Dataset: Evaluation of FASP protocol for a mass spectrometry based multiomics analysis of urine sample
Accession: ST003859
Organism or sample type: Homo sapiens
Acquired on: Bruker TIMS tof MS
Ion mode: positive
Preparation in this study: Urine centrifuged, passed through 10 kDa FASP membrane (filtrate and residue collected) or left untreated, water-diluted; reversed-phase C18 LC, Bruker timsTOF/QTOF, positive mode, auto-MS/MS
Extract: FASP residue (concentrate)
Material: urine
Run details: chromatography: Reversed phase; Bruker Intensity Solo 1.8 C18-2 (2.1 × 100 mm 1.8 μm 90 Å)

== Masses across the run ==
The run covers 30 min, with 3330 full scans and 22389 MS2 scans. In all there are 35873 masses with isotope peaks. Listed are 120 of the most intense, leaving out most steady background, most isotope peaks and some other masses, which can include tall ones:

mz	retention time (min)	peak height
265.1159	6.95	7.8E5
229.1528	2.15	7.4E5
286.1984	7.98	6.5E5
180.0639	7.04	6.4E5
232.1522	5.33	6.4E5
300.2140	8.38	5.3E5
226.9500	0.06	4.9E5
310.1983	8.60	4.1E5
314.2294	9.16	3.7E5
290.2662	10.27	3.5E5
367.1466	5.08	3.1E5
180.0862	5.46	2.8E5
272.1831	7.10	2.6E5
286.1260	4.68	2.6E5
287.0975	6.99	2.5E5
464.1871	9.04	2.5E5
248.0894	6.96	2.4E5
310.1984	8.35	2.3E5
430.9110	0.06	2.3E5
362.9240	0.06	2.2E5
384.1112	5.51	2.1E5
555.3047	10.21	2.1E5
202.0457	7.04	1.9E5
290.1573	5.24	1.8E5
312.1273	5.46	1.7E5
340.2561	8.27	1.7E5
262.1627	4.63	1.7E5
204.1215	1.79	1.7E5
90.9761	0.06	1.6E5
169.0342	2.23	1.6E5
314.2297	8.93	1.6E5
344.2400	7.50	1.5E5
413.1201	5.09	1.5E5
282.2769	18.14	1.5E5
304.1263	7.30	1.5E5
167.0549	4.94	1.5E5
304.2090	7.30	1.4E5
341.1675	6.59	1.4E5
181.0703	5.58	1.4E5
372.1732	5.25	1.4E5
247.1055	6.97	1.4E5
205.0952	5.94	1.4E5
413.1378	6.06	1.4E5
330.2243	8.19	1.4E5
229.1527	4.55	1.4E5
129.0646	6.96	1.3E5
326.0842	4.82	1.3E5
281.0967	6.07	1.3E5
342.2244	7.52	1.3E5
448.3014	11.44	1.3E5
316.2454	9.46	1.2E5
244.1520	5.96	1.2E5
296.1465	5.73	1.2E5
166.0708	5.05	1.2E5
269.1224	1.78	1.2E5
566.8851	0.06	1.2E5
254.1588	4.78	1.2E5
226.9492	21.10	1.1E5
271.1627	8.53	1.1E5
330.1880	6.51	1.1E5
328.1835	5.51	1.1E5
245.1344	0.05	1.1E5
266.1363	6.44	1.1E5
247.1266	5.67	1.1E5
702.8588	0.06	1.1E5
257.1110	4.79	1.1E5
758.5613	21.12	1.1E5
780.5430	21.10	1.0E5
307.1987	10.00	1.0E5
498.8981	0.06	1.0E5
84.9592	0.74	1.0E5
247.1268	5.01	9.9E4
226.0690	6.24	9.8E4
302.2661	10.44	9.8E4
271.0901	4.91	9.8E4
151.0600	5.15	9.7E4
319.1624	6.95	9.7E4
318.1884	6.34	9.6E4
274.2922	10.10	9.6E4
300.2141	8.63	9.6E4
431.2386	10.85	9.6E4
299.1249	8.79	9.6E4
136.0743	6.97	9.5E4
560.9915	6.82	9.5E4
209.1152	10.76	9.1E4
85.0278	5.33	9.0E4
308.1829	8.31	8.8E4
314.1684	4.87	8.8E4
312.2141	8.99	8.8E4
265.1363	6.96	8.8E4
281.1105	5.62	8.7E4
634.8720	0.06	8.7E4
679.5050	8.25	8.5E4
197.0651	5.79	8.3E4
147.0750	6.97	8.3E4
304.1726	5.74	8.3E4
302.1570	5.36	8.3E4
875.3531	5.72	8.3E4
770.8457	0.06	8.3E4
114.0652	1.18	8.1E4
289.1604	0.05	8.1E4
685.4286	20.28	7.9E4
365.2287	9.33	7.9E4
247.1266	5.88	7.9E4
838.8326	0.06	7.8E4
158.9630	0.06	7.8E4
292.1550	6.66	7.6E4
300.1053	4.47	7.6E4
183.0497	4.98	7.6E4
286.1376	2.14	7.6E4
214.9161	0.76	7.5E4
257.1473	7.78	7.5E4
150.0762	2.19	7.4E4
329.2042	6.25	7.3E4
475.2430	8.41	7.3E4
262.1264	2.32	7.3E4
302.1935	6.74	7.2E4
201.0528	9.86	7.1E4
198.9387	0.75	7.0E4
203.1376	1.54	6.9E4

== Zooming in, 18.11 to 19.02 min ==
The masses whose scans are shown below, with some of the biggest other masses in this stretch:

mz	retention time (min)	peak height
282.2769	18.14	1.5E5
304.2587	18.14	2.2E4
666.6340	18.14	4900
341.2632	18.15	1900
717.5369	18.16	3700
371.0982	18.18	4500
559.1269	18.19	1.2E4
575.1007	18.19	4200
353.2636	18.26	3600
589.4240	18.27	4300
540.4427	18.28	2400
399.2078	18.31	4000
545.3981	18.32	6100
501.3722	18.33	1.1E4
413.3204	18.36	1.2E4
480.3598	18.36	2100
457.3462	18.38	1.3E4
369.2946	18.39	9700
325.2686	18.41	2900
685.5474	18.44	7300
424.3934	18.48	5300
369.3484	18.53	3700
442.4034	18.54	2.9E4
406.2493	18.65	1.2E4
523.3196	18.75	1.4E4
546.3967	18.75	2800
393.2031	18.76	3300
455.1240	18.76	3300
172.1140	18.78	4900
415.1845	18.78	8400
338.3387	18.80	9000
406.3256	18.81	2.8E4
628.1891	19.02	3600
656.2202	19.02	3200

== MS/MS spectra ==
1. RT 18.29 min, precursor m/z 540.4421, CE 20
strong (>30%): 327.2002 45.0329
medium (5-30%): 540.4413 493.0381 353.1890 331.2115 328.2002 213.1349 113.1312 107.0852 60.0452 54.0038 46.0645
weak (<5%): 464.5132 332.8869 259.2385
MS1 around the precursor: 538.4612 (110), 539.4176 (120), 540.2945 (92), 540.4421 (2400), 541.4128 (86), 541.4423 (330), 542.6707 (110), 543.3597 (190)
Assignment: Fragments with one fitting formula: 113.1312 C8H17+, 107.0852 C8H11+, 46.0645 C2H8N+, 45.0329 C2H5O+. No confident formula. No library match.

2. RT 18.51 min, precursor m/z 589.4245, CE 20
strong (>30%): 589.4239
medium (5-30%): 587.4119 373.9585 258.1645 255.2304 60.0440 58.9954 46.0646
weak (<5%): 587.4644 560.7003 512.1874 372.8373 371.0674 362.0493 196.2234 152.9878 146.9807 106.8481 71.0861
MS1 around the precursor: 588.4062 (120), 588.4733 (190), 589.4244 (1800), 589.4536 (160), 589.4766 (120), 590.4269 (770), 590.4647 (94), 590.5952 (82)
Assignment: Fragments with one fitting formula: 60.0440 C2H6NO+, 46.0646 C2H8N+. No confident formula. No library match.

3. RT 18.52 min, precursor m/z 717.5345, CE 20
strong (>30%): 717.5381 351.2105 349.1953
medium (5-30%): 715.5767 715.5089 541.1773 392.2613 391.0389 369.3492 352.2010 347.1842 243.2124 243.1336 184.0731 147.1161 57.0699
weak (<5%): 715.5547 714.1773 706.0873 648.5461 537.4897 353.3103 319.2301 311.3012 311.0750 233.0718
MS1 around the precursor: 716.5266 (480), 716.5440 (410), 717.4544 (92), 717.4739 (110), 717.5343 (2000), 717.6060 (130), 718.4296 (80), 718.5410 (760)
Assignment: Fragments with one fitting formula: 147.1161 C11H15+, 57.0699 C4H9+. No confident formula. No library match.

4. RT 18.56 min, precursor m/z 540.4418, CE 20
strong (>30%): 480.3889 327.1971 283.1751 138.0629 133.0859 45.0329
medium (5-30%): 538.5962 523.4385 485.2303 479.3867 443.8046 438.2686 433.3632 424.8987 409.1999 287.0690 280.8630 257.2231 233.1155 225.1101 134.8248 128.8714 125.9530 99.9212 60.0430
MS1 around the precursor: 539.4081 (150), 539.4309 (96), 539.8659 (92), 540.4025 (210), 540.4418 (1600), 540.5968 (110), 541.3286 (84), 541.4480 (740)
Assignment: Ion formula probably C28H62NO8+.

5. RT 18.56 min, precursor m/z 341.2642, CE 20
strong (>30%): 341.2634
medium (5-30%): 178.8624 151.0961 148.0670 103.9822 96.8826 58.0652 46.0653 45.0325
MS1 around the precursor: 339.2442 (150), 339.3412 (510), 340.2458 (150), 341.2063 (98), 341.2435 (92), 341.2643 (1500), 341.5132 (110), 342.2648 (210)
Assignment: Fragments with one fitting formula: 58.0652 C3H8N+, 46.0653 C2H8N+. No confident formula. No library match.

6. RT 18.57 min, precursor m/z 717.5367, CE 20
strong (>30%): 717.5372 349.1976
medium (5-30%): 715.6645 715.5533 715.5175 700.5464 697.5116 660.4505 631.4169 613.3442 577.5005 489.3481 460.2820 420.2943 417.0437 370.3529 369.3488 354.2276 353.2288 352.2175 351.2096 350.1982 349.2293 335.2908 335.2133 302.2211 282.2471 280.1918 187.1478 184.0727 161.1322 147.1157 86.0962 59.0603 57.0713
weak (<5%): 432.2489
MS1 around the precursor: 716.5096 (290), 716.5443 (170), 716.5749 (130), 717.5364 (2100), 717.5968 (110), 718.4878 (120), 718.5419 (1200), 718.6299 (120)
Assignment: Fragments with one fitting formula: 147.1157 C11H15+, 86.0962 C5H12N+, 59.0603 C2H7N2+. No confident formula. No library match.

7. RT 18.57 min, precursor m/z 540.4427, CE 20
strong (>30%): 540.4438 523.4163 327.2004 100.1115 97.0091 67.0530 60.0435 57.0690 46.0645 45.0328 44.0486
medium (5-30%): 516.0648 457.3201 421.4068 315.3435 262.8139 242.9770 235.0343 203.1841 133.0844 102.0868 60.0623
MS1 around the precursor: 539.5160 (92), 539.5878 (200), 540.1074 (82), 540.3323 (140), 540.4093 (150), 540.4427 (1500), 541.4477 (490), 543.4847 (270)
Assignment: Ion formula probably C28H62NO8+. This scan alone may not settle the call.
Annotated peaks:
540.4438 precursor
523.4163 C28H59O8+ (NH3 lost)
67.0530 C5H7+
57.0690 C4H9+
45.0328 C2H5O+

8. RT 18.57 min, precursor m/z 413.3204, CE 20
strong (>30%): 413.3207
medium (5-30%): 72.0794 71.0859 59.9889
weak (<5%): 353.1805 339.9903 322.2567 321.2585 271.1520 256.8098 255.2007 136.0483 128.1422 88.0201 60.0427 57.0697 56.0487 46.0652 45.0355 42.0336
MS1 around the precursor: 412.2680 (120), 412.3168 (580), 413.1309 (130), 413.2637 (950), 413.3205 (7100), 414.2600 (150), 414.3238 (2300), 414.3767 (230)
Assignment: Fragments with one fitting formula: 128.1422 C8H18N+, 57.0697 C4H9+, 56.0487 C3H6N+, 46.0652 C2H8N+, 42.0336 C2H4N+. No confident formula. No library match.

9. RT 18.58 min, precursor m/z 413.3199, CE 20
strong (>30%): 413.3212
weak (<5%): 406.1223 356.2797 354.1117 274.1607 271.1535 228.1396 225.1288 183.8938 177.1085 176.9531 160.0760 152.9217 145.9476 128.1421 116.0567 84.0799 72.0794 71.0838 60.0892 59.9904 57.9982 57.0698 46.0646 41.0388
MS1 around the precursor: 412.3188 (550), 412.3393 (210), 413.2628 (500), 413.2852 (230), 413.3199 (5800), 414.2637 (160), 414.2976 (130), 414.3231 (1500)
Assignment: Fragments with one fitting formula: 128.1421 C8H18N+, 84.0799 C5H10N+, 57.0698 C4H9+, 46.0646 C2H8N+, 41.0388 C3H5+. Possible markers: 84.0799 (lysine or pipecolate immonium). No confident formula. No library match.

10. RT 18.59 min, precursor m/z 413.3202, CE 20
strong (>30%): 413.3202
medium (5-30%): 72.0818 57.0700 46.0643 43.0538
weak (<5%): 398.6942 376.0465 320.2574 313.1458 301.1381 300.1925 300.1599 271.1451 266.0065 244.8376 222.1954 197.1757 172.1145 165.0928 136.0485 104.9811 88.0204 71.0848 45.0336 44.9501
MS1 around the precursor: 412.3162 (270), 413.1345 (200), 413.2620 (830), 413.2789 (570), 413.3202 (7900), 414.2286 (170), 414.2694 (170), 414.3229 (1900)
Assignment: Fragments with one fitting formula: 71.0848 C5H11+, 46.0643 C2H8N+, 45.0336 C2H5O+, 43.0538 C3H7+. No confident formula. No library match.

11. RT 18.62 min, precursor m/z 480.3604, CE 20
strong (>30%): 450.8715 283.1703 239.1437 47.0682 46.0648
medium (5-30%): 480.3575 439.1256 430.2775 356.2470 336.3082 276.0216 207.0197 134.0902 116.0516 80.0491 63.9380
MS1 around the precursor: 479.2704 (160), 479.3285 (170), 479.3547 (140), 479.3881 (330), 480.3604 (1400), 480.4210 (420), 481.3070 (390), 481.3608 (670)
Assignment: Fragments with one fitting formula: 80.0491 C5H6N+, 46.0648 C2H8N+. No confident formula. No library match.

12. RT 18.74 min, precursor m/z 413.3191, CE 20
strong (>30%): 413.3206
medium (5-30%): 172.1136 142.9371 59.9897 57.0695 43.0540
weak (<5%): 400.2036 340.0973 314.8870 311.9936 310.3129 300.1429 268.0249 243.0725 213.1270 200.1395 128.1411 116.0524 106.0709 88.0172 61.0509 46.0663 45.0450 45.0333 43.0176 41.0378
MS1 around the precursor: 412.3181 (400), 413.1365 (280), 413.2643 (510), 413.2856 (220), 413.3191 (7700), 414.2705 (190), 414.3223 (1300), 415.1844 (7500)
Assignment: Fragments with one fitting formula: 57.0695 C4H9+, 45.0333 C2H5O+, 43.0540 C3H7+, 43.0176 C2H3O+, 41.0378 C3H5+. No confident formula. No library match.

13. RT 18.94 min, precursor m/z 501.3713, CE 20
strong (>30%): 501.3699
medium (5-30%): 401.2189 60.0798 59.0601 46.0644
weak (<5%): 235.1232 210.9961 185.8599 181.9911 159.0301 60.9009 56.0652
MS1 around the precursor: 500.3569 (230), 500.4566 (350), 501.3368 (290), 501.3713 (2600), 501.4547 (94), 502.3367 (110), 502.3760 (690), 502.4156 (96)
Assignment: Fragments with one fitting formula: 60.0798 C3H10N+, 59.0601 C2H7N2+, 46.0644 C2H8N+. No confident formula. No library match.

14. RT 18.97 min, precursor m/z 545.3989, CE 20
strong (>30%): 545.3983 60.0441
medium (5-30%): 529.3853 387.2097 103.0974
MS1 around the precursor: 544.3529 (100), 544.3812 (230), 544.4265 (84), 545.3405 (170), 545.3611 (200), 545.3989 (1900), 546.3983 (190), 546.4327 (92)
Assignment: Fragments with one fitting formula: 103.0974 C3H11N4+, 60.0441 C2H6NO+. Tentative formulas, best first: C24H58N4O7P+, score 0.38. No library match.

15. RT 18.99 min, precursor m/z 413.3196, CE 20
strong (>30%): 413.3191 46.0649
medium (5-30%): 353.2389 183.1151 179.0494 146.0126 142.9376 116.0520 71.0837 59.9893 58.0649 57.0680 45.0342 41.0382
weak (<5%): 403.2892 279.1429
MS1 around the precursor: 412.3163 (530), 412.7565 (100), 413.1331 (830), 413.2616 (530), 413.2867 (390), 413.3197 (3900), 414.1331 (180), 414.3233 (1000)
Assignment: Fragments with one fitting formula: 58.0649 C3H8N+, 46.0649 C2H8N+, 41.0382 C3H5+. No confident formula. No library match.

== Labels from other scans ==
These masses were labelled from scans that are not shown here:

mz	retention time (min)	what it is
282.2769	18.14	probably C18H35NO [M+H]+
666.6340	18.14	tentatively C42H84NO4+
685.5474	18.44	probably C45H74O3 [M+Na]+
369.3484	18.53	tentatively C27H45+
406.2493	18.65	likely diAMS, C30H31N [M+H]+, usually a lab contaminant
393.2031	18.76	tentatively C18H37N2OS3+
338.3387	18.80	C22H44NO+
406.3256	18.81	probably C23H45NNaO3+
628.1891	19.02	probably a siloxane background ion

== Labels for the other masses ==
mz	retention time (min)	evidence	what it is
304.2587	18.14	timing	probably [M+Na]+ of the molecule that gives 282.2769 (C18H35NO)
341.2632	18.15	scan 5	unknown
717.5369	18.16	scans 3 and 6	unknown
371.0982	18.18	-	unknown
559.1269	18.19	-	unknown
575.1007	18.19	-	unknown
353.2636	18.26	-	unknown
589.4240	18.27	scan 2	unknown
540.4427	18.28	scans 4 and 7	tentatively C28H62NO8+
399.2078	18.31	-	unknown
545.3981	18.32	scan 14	unknown
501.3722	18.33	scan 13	unknown
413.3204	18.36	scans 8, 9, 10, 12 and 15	unknown
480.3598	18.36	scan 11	unknown
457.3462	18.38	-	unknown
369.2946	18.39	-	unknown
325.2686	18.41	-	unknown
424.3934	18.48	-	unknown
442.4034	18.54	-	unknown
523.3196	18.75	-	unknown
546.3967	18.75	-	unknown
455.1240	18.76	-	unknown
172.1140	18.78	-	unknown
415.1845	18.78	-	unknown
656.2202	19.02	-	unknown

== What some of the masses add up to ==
- At 18.14 min, 2 masses probably come from one molecule, C18H35NO: 282.2769 [M+H]+ and 304.2587 [M+Na]+.